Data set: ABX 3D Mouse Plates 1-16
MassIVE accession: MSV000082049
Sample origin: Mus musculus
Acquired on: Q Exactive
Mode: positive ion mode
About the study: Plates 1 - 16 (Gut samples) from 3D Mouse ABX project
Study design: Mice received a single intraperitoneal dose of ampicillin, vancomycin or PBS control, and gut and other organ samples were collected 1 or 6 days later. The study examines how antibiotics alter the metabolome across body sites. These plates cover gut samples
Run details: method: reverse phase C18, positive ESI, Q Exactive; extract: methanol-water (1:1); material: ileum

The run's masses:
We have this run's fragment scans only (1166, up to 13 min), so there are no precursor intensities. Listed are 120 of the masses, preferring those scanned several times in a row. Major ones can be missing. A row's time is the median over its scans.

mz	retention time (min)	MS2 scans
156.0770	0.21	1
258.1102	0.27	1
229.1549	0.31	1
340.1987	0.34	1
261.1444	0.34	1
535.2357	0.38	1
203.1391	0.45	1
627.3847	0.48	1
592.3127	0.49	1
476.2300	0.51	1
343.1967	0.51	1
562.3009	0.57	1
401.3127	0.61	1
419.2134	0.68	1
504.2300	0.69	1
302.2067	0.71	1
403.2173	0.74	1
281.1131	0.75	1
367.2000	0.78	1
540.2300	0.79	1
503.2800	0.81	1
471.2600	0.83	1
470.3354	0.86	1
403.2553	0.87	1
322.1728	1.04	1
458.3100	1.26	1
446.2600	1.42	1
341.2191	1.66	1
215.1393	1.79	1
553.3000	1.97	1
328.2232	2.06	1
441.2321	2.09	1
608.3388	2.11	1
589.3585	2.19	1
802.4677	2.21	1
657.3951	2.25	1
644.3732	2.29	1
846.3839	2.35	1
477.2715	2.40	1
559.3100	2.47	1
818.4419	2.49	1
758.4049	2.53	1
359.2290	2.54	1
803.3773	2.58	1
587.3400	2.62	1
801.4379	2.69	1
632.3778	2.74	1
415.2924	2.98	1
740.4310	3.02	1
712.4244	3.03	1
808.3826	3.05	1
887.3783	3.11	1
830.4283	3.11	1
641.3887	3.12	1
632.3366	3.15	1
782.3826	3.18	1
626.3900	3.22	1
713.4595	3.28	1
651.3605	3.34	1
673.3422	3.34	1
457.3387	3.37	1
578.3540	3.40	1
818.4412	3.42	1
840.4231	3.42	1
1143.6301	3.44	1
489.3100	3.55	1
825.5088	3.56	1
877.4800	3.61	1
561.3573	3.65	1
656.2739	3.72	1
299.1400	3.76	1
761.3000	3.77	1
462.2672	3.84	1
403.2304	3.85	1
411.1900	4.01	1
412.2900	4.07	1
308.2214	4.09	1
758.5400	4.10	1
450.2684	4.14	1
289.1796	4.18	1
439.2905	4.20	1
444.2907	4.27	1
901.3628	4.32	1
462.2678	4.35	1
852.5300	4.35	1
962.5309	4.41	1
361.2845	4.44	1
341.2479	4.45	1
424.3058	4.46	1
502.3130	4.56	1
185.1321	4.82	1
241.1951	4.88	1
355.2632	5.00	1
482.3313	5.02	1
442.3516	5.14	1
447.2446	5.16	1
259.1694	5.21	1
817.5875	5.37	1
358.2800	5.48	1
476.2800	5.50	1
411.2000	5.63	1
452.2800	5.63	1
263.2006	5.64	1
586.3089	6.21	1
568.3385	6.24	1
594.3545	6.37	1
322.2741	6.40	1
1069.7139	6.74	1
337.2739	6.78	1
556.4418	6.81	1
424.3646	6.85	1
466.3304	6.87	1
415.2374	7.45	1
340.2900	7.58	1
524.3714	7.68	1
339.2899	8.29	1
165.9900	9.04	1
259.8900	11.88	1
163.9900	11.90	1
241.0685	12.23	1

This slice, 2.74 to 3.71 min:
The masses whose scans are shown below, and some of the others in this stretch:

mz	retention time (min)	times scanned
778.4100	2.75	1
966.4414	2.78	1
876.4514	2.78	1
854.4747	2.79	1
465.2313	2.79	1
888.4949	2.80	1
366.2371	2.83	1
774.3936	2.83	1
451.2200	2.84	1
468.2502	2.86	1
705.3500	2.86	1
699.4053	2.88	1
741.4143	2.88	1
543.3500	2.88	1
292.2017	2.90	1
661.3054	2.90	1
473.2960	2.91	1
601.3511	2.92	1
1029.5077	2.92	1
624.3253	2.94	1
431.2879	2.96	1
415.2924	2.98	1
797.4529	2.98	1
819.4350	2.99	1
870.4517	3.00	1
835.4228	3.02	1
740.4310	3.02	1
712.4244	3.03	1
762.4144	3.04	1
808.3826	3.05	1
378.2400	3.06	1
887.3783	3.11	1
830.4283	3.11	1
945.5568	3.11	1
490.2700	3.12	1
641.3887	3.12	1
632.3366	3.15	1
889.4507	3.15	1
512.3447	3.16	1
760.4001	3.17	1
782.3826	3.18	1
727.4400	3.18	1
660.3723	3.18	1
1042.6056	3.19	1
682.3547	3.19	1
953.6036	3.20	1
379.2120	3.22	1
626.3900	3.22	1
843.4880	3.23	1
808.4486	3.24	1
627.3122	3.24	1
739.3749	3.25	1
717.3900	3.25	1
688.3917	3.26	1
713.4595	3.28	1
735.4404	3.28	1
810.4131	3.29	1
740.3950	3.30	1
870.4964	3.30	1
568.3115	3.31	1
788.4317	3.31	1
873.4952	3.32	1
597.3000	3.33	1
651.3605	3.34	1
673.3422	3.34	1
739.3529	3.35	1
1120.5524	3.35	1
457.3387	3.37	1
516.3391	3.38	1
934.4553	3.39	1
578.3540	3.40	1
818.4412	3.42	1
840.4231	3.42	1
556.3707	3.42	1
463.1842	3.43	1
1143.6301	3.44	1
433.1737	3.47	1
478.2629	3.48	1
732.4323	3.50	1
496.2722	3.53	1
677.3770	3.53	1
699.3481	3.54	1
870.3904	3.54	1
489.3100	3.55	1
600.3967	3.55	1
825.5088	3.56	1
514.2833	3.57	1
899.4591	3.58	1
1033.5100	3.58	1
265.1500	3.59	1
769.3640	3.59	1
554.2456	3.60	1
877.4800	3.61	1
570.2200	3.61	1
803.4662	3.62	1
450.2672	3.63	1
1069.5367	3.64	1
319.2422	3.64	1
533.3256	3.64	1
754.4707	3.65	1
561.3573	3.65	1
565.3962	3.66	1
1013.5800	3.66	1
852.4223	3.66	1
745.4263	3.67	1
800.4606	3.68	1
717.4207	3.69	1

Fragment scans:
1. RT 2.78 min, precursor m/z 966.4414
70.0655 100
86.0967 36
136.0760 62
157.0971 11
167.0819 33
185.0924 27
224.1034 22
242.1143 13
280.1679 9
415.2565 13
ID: By mass alone: 167.0819 C8H11N2O2+, 157.0971 C7H13N2O2+, 136.0760 C8H10NO+, 86.0967 C5H12N+, 70.0655 C4H8N+. Possible markers: 136.0760 (tyrosine immonium), 86.0967 (leucine or isoleucine immonium), 70.0655 (proline immonium).

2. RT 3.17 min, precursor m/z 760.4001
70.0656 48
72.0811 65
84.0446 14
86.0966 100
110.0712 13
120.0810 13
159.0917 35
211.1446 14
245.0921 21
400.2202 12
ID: Ion C35H54N9O10+, likely [M+H]+ of C35H53N9O10; structure open. Class: Polypeptides.
Assigned peaks: m/z 70.0656 C4H8N+; m/z 72.0811 C4H10N+; m/z 84.0446 C4H6NO+; m/z 86.0966 C5H12N+; m/z 110.0712 C5H8N3+; m/z 120.0810 C8H10N+; m/z 159.0917 C10H11N2+; m/z 211.1446 C11H19N2O2+; m/z 245.0921 C13H13N2O3+

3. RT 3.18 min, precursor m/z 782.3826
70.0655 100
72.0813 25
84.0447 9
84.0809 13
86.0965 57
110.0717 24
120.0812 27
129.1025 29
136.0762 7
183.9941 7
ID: Appears at about the same time as scan 2, and together they fit one molecule, C35H53N9O10, as [M+H]+ there and [M+Na]+ here. The ion is then C35H53N9NaO10+.
Assigned peaks: m/z 70.0655 C4H8N+; m/z 72.0813 C4H10N+; m/z 84.0447 C4H6NO+; m/z 84.0809 C5H10N+; m/z 86.0965 C5H12N+; m/z 110.0717 C5H8N3+; m/z 120.0812 C8H10N+; m/z 136.0762 C8H10NO+

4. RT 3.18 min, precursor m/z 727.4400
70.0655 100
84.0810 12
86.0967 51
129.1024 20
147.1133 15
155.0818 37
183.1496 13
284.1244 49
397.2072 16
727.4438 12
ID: By mass alone: 155.0818 C7H11N2O2+, 147.1133 C6H15N2O2+, 86.0967 C5H12N+, 84.0810 C5H10N+, 70.0655 C4H8N+. Possible markers: 86.0967 (leucine or isoleucine immonium), 70.0655 (proline immonium).

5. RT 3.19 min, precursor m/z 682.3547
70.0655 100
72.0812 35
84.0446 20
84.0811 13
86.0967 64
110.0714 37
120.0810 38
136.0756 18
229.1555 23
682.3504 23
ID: Ion C32H49N7NaO8+, likely [M+Na]+ of C32H49N7O8; structure open. This ion alone may not settle the call.
Assigned peaks: m/z 70.0655 C4H8N+; m/z 72.0812 C4H10N+; m/z 84.0446 C4H6NO+; m/z 84.0811 C5H10N+; m/z 86.0967 C5H12N+; m/z 110.0714 C5H8N3+; m/z 120.0810 C8H10N+; m/z 136.0756 C8H10NO+; m/z 229.1555 C11H21N2O3+; m/z 682.3504 C32H49N7NaO8+ precursor

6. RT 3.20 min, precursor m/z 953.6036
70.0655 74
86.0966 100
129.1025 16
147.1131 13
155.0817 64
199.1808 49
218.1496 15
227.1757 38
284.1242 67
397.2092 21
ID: Ion C45H81N10O12+, likely [M+H]+ of C45H80N10O12; structure open.
Assigned peaks: m/z 70.0655 C4H8N+; m/z 86.0966 C5H12N+; m/z 147.1131 C6H15N2O2+; m/z 155.0817 C7H11N2O2+; m/z 199.1808 C11H23N2O+; m/z 218.1496 C9H20N3O3+; m/z 227.1757 C12H23N2O2+; m/z 284.1242 C12H18N3O5+

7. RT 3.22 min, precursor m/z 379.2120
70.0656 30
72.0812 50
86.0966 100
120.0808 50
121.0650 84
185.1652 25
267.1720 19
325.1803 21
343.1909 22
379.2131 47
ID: Losses from the precursor: 2 H2O to 343.1909, 3 H2O to 325.1803. By mass alone: 121.0650 C8H9O+, 120.0808 C8H10N+, 86.0966 C5H12N+, 72.0812 C4H10N+, 70.0656 C4H8N+. Possible markers: 120.0808 (phenylalanine immonium), 86.0966 (leucine or isoleucine immonium), 70.0656 (proline immonium).

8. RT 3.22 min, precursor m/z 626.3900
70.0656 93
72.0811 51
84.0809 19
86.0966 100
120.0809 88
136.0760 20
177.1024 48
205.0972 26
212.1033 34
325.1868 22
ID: Tentatively CCC(C)C(NC(=O)CNC(=O)C(CC(C)C)NC(=O)C1CCCN1)C(=O)NC(C(=O)NCC(=O)NCC(=O)O)C(C)CC or a related isomer (C29H51N7O8, [M+H]+). Class: Polypeptides.
Assigned peaks: m/z 70.0656 C4H8N+; m/z 72.0811 C4H10N+; m/z 84.0809 C5H10N+; m/z 86.0966 C5H12N+; m/z 120.0809 C8H10N+; m/z 136.0760 C8H10NO+; m/z 177.1024 C10H13N2O+; m/z 205.0972 C11H13N2O2+; m/z 212.1033 C9H14N3O3+

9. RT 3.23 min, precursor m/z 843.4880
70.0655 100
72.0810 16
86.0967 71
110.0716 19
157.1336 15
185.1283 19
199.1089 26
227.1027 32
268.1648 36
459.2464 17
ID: By mass alone: 157.1336 C8H17N2O+, 110.0716 C5H8N3+, 86.0967 C5H12N+, 72.0810 C4H10N+, 70.0655 C4H8N+. Possible markers: 110.0716 (histidine immonium), 86.0967 (leucine or isoleucine immonium), 70.0655 (proline immonium).

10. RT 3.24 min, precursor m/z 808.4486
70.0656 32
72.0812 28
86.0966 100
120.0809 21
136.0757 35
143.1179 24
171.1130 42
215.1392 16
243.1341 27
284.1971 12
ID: By mass alone: 171.1130 C8H15N2O2+, 143.1179 C7H15N2O+, 136.0757 C8H10NO+, 120.0809 C8H10N+, 86.0966 C5H12N+, 72.0812 C4H10N+, 70.0656 C4H8N+. Possible markers: 136.0757 (tyrosine immonium), 120.0809 (phenylalanine immonium), 86.0966 (leucine or isoleucine immonium).

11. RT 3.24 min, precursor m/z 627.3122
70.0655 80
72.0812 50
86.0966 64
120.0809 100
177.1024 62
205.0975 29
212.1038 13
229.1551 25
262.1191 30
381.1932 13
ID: Ion formula probably C29H44N6NaO8+. This ion alone may not settle the call.
Assigned peaks: m/z 70.0655 C4H8N+; m/z 72.0812 C4H10N+; m/z 86.0966 C5H12N+; m/z 120.0809 C8H10N+; m/z 177.1024 C10H13N2O+; m/z 205.0975 C11H13N2O2+; m/z 212.1038 C9H14N3O3+; m/z 229.1551 C11H21N2O3+; m/z 262.1191 C13H16N3O3+; m/z 381.1932 C21H25N4O3+

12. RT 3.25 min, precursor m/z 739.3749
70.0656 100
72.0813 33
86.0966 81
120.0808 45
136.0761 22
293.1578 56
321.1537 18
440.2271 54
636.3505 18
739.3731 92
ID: Ion formula probably C34H52N8NaO9+. This ion alone may not settle the call.
Assigned peaks: m/z 70.0656 C4H8N+; m/z 72.0813 C4H10N+; m/z 86.0966 C5H12N+; m/z 120.0808 C8H10N+; m/z 136.0761 C8H10NO+; m/z 739.3731 C34H52N8NaO9+ precursor

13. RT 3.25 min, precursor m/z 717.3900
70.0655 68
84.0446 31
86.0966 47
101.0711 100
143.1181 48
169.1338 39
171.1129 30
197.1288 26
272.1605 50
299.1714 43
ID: Ion C34H53N8O9+, likely [M+H]+ of C34H52N8O9; structure open.
Assigned peaks: m/z 70.0655 C4H8N+; m/z 84.0446 C4H6NO+; m/z 86.0966 C5H12N+; m/z 101.0711 C4H9N2O+; m/z 143.1181 C7H15N2O+; m/z 169.1338 C9H17N2O+; m/z 171.1129 C8H15N2O2+; m/z 197.1288 C10H17N2O2+; m/z 272.1605 C12H22N3O4+

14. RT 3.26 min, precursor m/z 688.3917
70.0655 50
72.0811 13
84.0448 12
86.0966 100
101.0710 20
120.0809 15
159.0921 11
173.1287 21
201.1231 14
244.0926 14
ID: By mass alone: 173.1287 C8H17N2O2+, 159.0921 C10H11N2+, 120.0809 C8H10N+, 101.0710 C4H9N2O+, 86.0966 C5H12N+, 84.0448 C4H6NO+, 72.0811 C4H10N+, 70.0655 C4H8N+. Possible markers: 86.0966 (leucine or isoleucine immonium), 70.0655 (proline immonium). Ranked ion formulas (unconfirmed): C35H54N5O9+ 0.09.

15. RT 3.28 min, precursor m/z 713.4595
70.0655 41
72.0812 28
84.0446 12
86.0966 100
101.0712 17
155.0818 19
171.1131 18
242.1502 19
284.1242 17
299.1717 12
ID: Ion formula probably C33H61N8O9+.
Assigned peaks: m/z 70.0655 C4H8N+; m/z 72.0812 C4H10N+; m/z 84.0446 C4H6NO+; m/z 86.0966 C5H12N+; m/z 101.0712 C4H9N2O+; m/z 155.0818 C7H11N2O2+; m/z 171.1131 C8H15N2O2+; m/z 242.1502 C11H20N3O3+; m/z 284.1242 C12H18N3O5+; m/z 299.1717 C13H23N4O4+

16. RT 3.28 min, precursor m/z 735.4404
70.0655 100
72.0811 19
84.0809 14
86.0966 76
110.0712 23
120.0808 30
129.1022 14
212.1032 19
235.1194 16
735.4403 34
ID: Ion formula probably C35H59N8O9+. This ion alone may not settle the call.
Assigned peaks: m/z 70.0655 C4H8N+; m/z 72.0811 C4H10N+; m/z 84.0809 C5H10N+; m/z 86.0966 C5H12N+; m/z 110.0712 C5H8N3+; m/z 120.0808 C8H10N+; m/z 212.1032 C9H14N3O3+; m/z 235.1194 C11H15N4O2+; m/z 735.4403 C35H59N8O9+ precursor

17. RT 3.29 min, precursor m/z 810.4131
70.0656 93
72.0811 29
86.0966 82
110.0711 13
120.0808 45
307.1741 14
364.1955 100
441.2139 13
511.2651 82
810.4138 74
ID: Ion C37H57N9NaO10+, likely [M+Na]+ of C37H57N9O10; structure open. This ion alone may not settle the call.
Assigned peaks: m/z 70.0656 C4H8N+; m/z 72.0811 C4H10N+; m/z 86.0966 C5H12N+; m/z 110.0711 C5H8N3+; m/z 120.0808 C8H10N+; m/z 307.1741 C13H24N4NaO3+; m/z 810.4138 C37H57N9NaO10+ precursor

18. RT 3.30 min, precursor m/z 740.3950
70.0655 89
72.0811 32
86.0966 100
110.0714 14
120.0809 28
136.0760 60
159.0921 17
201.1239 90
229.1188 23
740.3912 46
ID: Ion formula probably C35H55N7NaO9+. This ion alone may not settle the call.
Assigned peaks: m/z 70.0655 C4H8N+; m/z 72.0811 C4H10N+; m/z 86.0966 C5H12N+; m/z 110.0714 C5H8N3+; m/z 120.0809 C8H10N+; m/z 136.0760 C8H10NO+; m/z 159.0921 C10H11N2+; m/z 201.1239 C9H17N2O3+; m/z 229.1188 C10H17N2O4+; m/z 740.3912 C35H55N7NaO9+ precursor

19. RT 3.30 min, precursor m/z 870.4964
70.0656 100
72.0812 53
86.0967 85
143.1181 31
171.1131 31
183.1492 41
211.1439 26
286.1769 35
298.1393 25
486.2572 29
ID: By mass alone: 171.1131 C8H15N2O2+, 143.1181 C7H15N2O+, 86.0967 C5H12N+, 72.0812 C4H10N+, 70.0656 C4H8N+. Possible markers: 86.0967 (leucine or isoleucine immonium), 70.0656 (proline immonium).

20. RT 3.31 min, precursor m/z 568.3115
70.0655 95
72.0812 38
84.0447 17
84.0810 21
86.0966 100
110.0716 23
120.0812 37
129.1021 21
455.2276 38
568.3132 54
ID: Ion C28H43N5NaO6+, likely [M+Na]+ of C28H43N5O6; structure open. Class: Polypeptides. This ion alone may not settle the call.
Assigned peaks: m/z 70.0655 C4H8N+; m/z 72.0812 C4H10N+; m/z 84.0447 C4H6NO+; m/z 84.0810 C5H10N+; m/z 86.0966 C5H12N+; m/z 110.0716 C5H8N3+; m/z 120.0812 C8H10N+; m/z 455.2276 C22H32N4NaO5+; m/z 568.3132 C28H43N5NaO6+ precursor

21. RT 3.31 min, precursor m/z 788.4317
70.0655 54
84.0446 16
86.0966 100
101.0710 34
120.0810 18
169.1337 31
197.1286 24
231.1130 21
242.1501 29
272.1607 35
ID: Comes out with scan 17, and the two masses fit one molecule, C37H57N9O10, as [M+Na]+ there and [M+H]+ here. So this ion is probably C37H58N9O10+.
Assigned peaks: m/z 70.0655 C4H8N+; m/z 84.0446 C4H6NO+; m/z 86.0966 C5H12N+; m/z 101.0710 C4H9N2O+; m/z 120.0810 C8H10N+; m/z 169.1337 C9H17N2O+; m/z 197.1286 C10H17N2O2+; m/z 231.1130 C13H15N2O2+; m/z 242.1501 C11H20N3O3+; m/z 272.1607 C12H22N3O4+

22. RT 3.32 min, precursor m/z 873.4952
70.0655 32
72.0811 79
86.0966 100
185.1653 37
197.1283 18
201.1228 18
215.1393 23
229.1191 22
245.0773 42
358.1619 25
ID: Ion formula probably C39H69N8O14+.
Assigned peaks: m/z 70.0655 C4H8N+; m/z 72.0811 C4H10N+; m/z 86.0966 C5H12N+; m/z 185.1653 C10H21N2O+; m/z 197.1283 C10H17N2O2+; m/z 201.1228 C9H17N2O3+; m/z 215.1393 C10H19N2O3+; m/z 245.0773 C9H13N2O6+

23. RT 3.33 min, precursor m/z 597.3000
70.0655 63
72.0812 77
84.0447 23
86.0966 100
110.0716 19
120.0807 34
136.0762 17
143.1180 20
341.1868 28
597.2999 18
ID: By mass alone: 143.1180 C7H15N2O+, 136.0762 C8H10NO+, 120.0807 C8H10N+, 110.0716 C5H8N3+, 86.0966 C5H12N+, 84.0447 C4H6NO+, 72.0812 C4H10N+, 70.0655 C4H8N+. Possible markers: 136.0762 (tyrosine immonium), 120.0807 (phenylalanine immonium), 110.0716 (histidine immonium).

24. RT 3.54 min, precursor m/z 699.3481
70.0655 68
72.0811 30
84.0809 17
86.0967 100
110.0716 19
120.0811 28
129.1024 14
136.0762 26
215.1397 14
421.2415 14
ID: Ion formula probably C33H52KN6O8+. This ion alone may not settle the call.
Assigned peaks: m/z 70.0655 C4H8N+; m/z 72.0811 C4H10N+; m/z 84.0809 C5H10N+; m/z 86.0967 C5H12N+; m/z 110.0716 C5H8N3+; m/z 120.0811 C8H10N+; m/z 136.0762 C8H10NO+; m/z 215.1397 C10H19N2O3+

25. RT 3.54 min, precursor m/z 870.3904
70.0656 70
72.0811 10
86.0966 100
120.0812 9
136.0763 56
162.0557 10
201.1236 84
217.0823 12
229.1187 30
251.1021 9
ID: Ion formula probably C38H60N7O14S+.
Assigned peaks: m/z 70.0656 C4H8N+; m/z 72.0811 C4H10N+; m/z 86.0966 C5H12N+; m/z 120.0812 C8H10N+; m/z 136.0763 C8H10NO+; m/z 201.1236 C9H17N2O3+; m/z 217.0823 C8H13N2O5+; m/z 229.1187 C10H17N2O4+; m/z 251.1021 C12H15N2O4+

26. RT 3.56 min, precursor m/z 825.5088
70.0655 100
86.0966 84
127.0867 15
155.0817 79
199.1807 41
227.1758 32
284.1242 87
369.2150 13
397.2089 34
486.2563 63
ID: Ion formula probably C39H69N8O11+.
Assigned peaks: m/z 70.0655 C4H8N+; m/z 86.0966 C5H12N+; m/z 127.0867 C6H11N2O+; m/z 155.0817 C7H11N2O2+; m/z 199.1807 C11H23N2O+; m/z 227.1758 C12H23N2O2+; m/z 284.1242 C12H18N3O5+; m/z 486.2563 C21H36N5O8+

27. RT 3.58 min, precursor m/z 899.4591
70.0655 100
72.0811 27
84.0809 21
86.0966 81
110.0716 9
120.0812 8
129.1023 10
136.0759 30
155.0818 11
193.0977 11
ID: By mass alone: 155.0818 C7H11N2O2+, 136.0759 C8H10NO+, 120.0812 C8H10N+, 110.0716 C5H8N3+, 86.0966 C5H12N+, 84.0809 C5H10N+, 72.0811 C4H10N+, 70.0655 C4H8N+. Possible markers: 136.0759 (tyrosine immonium), 86.0966 (leucine or isoleucine immonium), 84.0809 (lysine or pipecolate immonium).

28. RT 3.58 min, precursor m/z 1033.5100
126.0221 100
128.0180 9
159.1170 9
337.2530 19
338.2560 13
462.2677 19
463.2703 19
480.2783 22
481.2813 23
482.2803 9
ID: By mass alone: 159.1170 C12H15+.

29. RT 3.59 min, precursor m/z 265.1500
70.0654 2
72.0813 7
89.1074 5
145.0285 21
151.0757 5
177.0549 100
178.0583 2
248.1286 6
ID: By mass alone: 89.1074 C4H13N2+, 72.0813 C4H10N+.

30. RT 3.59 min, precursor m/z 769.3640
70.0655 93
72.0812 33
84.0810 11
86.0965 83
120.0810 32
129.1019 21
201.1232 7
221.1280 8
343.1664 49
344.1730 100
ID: Ion formula probably C38H50N8NaO8+. This ion alone may not settle the call.
Assigned peaks: m/z 70.0655 C4H8N+; m/z 72.0812 C4H10N+; m/z 84.0810 C5H10N+; m/z 86.0965 C5H12N+; m/z 120.0810 C8H10N+; m/z 201.1232 C9H17N2O3+; m/z 221.1280 C12H17N2O2+

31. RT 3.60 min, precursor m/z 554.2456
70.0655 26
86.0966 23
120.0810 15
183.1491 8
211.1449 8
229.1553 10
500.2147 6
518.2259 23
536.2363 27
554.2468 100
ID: Losses from the precursor: H2O to 536.2363, 2 H2O to 518.2259, 3 H2O to 500.2147. By mass alone: 120.0810 C8H10N+, 86.0966 C5H12N+, 70.0655 C4H8N+. Possible markers: 120.0810 (phenylalanine immonium), 86.0966 (leucine or isoleucine immonium), 70.0655 (proline immonium).

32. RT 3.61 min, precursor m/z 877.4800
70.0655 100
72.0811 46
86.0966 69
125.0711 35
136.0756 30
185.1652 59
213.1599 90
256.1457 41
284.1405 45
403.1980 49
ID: Likely Spinorphin, CC(C)CC(N)C(=O)NC(C(=O)NC(C(=O)NC(Cc1ccc(O)cc1)C(=O)N1CCCC1C(=O)NC(Cc1c[nH]c2ccccc12)C(=O)NC(C(=O)O)C(C)O)C(C)C)C(C)C or a close isomer (C45H64N8O10, [M+H]+). Class: Polypeptides.
Assigned peaks: m/z 70.0655 C4H8N+; m/z 72.0811 C4H10N+; m/z 86.0966 C5H12N+; m/z 125.0711 C6H9N2O+; m/z 136.0756 C8H10NO+; m/z 185.1652 C10H21N2O+; m/z 213.1599 C11H21N2O2+; m/z 256.1457 C15H18N3O+; m/z 284.1405 C16H18N3O2+

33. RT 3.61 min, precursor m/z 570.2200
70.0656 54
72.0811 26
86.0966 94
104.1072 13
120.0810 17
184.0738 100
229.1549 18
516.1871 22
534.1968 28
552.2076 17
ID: By mass alone: 120.0810 C8H10N+, 104.1072 C5H14NO+, 86.0966 C5H12N+, 72.0811 C4H10N+, 70.0656 C4H8N+. Possible markers: 120.0810 (phenylalanine immonium), 70.0656 (proline immonium).

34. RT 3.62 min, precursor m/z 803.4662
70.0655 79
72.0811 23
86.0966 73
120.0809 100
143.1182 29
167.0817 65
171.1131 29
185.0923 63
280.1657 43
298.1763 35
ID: Ion formula probably C39H63N8O10+.
Assigned peaks: m/z 70.0655 C4H8N+; m/z 72.0811 C4H10N+; m/z 86.0966 C5H12N+; m/z 120.0809 C8H10N+; m/z 143.1182 C7H15N2O+; m/z 167.0817 C8H11N2O2+; m/z 171.1131 C8H15N2O2+; m/z 185.0923 C8H13N2O3+; m/z 280.1657 C14H22N3O3+; m/z 298.1763 C14H24N3O4+

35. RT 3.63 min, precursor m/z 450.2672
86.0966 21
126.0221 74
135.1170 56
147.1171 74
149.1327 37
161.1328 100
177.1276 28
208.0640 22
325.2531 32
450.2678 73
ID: Tentatively CC(CC(=O)NCCS(=O)(=O)O)C1CCC2C3C(O)CC4CC(O)CCC4(C)C3CCC12C or a related isomer (C25H43NO6S, [M+H-2H2O]+). Class: Steroids and steroid derivatives.
Assigned peaks: m/z 86.0966 C5H12N+; m/z 126.0221 C2H8NO3S+; m/z 135.1170 C10H15+; m/z 147.1171 C11H15+; m/z 149.1327 C11H17+; m/z 161.1328 C12H17+; m/z 177.1276 C12H17O+; m/z 208.0640 C7H14NO4S+; m/z 325.2531 C23H33O+; m/z 450.2678 C25H40NO4S+ precursor

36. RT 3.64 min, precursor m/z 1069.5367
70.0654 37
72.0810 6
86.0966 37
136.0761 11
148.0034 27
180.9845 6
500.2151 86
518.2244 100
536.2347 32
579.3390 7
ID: By mass alone: 136.0761 C8H10NO+, 86.0966 C5H12N+, 72.0810 C4H10N+, 70.0654 C4H8N+. Possible markers: 86.0966 (leucine or isoleucine immonium), 70.0654 (proline immonium).

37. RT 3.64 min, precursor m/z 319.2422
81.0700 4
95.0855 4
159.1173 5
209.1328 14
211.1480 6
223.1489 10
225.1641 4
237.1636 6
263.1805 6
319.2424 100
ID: Losses from the precursor: C4H8 to 263.1805. By mass alone: 159.1173 C12H15+, 95.0855 C7H11+, 81.0700 C6H9+.

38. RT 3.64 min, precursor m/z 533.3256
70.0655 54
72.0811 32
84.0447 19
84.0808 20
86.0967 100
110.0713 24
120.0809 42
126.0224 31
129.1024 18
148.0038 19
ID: Ion formula probably C26H49N2O7S+. This scan alone may not settle the call.
Assigned peaks: m/z 70.0655 C4H8N+; m/z 72.0811 C4H10N+; m/z 84.0447 C4H6NO+; m/z 84.0808 C5H10N+; m/z 86.0967 C5H12N+; m/z 120.0809 C8H10N+; m/z 126.0224 C2H8NO3S+
Ranked candidates for C26H45NO7S [M+NH4]+: CC(CCC(=O)NCCS(=O)(=O)O)C1CCC2C3(O)CCC4CC(O)CCC4(C)C3CC(O)C12C (0.09); taurohyocholic acid, CC(CCC(=O)NCCS(=O)(=O)O)C1CCC2C3C(O)C(O)C4CC(O)CCC4(C)C3CCC12C (0.05); something else (0.86)

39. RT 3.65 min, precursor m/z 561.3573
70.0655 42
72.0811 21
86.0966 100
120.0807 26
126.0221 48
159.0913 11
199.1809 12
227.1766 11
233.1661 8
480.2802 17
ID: By mass alone: 159.0913 C10H11N2+, 120.0807 C8H10N+, 86.0966 C5H12N+, 72.0811 C4H10N+, 70.0655 C4H8N+. Possible markers: 120.0807 (phenylalanine immonium), 86.0966 (leucine or isoleucine immonium), 70.0655 (proline immonium).

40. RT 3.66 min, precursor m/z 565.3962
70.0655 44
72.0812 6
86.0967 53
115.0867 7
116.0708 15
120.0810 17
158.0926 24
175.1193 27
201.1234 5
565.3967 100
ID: Tentatively Arg-CA, CC(CCC(=O)NC(CCCNC(=N)N)C(=O)O)C1CCC2C3C(O)CC4CC(O)CCC4(C)C3CC(O)C12C or a related isomer (C30H52N4O6, [M+H]+). Class: Steroids and steroid derivatives.
Assigned peaks: m/z 70.0655 C4H8N+; m/z 72.0812 C4H10N+; m/z 86.0967 C5H12N+; m/z 115.0867 C5H11N2O+; m/z 116.0708 C5H10NO2+; m/z 120.0810 C8H10N+; m/z 158.0926 C6H12N3O2+; m/z 175.1193 C6H15N4O2+; m/z 201.1234 C9H17N2O3+; m/z 565.3967 C30H53N4O6+ precursor

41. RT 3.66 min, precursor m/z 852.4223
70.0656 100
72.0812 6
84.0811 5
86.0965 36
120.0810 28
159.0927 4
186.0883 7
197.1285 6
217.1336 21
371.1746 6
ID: By mass alone: 120.0810 C8H10N+, 86.0965 C5H12N+, 84.0811 C5H10N+, 72.0812 C4H10N+, 70.0656 C4H8N+. Possible markers: 120.0810 (phenylalanine immonium), 86.0965 (leucine or isoleucine immonium), 70.0656 (proline immonium).

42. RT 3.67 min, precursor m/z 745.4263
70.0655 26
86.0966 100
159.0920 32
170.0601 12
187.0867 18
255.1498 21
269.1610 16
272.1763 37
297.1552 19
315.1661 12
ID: Ion formula probably C36H57N8O9+.
Assigned peaks: m/z 70.0655 C4H8N+; m/z 86.0966 C5H12N+; m/z 159.0920 C10H11N2+; m/z 170.0601 C11H8NO+; m/z 187.0867 C11H11N2O+; m/z 255.1498 C16H19N2O+; m/z 269.1610 C12H21N4O3+; m/z 272.1763 C16H22N3O+

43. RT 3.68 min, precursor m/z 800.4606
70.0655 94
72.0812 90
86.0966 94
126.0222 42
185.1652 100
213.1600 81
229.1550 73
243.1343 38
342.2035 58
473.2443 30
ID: By mass alone: 86.0966 C5H12N+, 72.0812 C4H10N+, 70.0655 C4H8N+. Possible markers: 86.0966 (leucine or isoleucine immonium), 70.0655 (proline immonium).

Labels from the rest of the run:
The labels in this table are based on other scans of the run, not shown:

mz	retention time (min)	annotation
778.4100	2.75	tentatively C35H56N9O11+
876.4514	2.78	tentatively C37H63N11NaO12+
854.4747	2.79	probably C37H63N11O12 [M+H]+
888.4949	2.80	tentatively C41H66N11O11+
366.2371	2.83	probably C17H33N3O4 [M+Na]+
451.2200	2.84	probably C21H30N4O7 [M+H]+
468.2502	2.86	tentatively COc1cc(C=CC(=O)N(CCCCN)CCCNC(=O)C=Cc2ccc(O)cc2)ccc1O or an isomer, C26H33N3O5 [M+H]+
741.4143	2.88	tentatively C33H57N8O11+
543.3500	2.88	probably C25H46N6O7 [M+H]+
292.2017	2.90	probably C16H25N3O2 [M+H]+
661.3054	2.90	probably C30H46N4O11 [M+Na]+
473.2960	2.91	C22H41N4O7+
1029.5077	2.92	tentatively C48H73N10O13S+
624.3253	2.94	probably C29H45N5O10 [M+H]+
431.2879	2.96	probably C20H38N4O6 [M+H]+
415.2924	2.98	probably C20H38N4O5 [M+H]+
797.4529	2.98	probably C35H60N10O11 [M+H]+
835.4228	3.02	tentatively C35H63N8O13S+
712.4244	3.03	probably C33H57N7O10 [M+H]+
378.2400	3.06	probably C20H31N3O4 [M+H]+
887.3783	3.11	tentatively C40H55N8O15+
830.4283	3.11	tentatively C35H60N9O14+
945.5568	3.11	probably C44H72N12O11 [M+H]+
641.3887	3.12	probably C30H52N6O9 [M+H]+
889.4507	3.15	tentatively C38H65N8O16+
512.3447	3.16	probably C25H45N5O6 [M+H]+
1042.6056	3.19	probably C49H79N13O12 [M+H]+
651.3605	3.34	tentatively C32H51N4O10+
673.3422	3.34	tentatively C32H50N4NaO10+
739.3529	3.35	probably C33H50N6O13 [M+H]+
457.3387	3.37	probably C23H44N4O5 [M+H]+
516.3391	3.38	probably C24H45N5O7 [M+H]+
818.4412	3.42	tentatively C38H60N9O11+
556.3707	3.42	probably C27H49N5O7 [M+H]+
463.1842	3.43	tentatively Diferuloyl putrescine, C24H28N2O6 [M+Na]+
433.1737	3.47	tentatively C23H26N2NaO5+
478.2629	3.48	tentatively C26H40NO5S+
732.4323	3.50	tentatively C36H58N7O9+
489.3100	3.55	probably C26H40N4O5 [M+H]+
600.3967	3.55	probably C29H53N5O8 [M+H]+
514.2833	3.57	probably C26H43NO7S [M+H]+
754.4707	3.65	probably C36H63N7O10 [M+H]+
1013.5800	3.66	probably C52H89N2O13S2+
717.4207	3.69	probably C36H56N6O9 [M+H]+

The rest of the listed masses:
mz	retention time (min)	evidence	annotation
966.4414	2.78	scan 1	not assigned
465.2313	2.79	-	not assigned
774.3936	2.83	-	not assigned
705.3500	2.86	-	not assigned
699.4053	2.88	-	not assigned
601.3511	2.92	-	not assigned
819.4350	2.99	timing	probably [M+Na]+ of the molecule that gives 797.4529 (C35H60N10O11)
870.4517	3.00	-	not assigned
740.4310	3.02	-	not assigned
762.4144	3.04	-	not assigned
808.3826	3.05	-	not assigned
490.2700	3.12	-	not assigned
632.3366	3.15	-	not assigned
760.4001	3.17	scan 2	probably C35H53N9O10 [M+H]+
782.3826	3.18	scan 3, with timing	probably [M+Na]+ of the molecule that gives 760.4001 (C35H53N9O10)
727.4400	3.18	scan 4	not assigned
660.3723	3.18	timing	probably [M+H]+ of the molecule that gives 682.3547 (C32H49N7O8)
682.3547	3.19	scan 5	probably C32H49N7O8 [M+Na]+
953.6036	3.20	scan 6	probably C45H80N10O12 [M+H]+
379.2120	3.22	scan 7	not assigned
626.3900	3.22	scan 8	tentatively CCC(C)C(NC(=O)CNC(=O)C(CC(C)C)NC(=O)C1CCCN1)C(=O)NC(C(=O)NCC(=O)NCC(=O)O)C(C)CC or an isomer, C29H51N7O8 [M+H]+
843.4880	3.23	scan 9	not assigned
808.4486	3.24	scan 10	not assigned
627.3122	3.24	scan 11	tentatively C29H44N6NaO8+
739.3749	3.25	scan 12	tentatively C34H52N8NaO9+
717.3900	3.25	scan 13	probably C34H52N8O9 [M+H]+
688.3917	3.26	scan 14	not assigned
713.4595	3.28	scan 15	tentatively C33H61N8O9+
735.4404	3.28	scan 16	tentatively C35H59N8O9+
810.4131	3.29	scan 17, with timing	probably [M+Na]+ of the molecule that gives 788.4317 (C37H57N9O10)
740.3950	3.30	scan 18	tentatively C35H55N7NaO9+
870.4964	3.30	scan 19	not assigned
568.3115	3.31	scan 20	probably C28H43N5O6 [M+Na]+
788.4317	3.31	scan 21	probably C37H57N9O10 [M+H]+
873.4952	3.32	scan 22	tentatively C39H69N8O14+
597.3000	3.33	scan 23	not assigned
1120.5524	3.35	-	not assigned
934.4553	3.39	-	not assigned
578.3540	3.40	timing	probably [M+Na]+ of the molecule that gives 556.3707 (C27H49N5O7)
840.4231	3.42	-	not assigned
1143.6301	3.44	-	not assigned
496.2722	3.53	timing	probably [M+H-H2O]+ of the molecule that gives 514.2833 (C26H43NO7S)
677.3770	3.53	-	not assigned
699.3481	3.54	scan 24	tentatively C33H52KN6O8+
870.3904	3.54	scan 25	tentatively C38H60N7O14S+
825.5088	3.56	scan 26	tentatively C39H69N8O11+
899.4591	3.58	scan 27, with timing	probably [M+Na]+ of the molecule that gives 877.4800 (likely Spinorphin or an isomer)
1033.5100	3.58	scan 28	not assigned
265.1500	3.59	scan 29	not assigned
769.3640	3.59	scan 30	tentatively C38H50N8NaO8+
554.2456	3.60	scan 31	not assigned
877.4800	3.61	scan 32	likely Spinorphin or an isomer, C45H64N8O10 [M+H]+
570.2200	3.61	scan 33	not assigned
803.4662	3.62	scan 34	tentatively C39H63N8O10+
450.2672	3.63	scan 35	tentatively CC(CC(=O)NCCS(=O)(=O)O)C1CCC2C3C(O)CC4CC(O)CCC4(C)C3CCC12C or an isomer, C25H43NO6S [M+H-2H2O]+
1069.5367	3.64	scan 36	not assigned
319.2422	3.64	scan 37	not assigned
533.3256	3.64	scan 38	tentatively C26H49N2O7S+
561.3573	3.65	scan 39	not assigned
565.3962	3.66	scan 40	tentatively Arg-CA or an isomer, C30H52N4O6 [M+H]+
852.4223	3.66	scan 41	not assigned
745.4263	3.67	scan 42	tentatively C36H57N8O9+
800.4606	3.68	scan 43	not assigned

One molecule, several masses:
- At 2.98 min, 2 masses probably come from one molecule, C35H60N10O11: 797.4529 [M+H]+ and 819.4350 [M+Na]+.
- At 3.17 min, 2 masses probably come from one molecule, C35H53N9O10: 760.4001 [M+H]+ and 782.3826 [M+Na]+.
- At 3.19 min, 2 masses probably come from one molecule, C32H49N7O8: 682.3547 [M+Na]+ and 660.3723 [M+H]+.
- At 3.31 min, 2 masses probably come from one molecule, C37H57N9O10: 788.4317 [M+H]+ and 810.4131 [M+Na]+.
- At 3.42 min, 2 masses probably come from one molecule, C27H49N5O7: 556.3707 [M+H]+ and 578.3540 [M+Na]+.
- At 3.57 min, 2 masses probably come from one molecule, C26H43NO7S: 514.2833 [M+H]+ and 496.2722 [M+H-H2O]+.
- At 3.61 min, 2 masses probably come from one molecule, likely Spinorphin or an isomer (C45H64N8O10): 877.4800 [M+H]+ and 899.4591 [M+Na]+.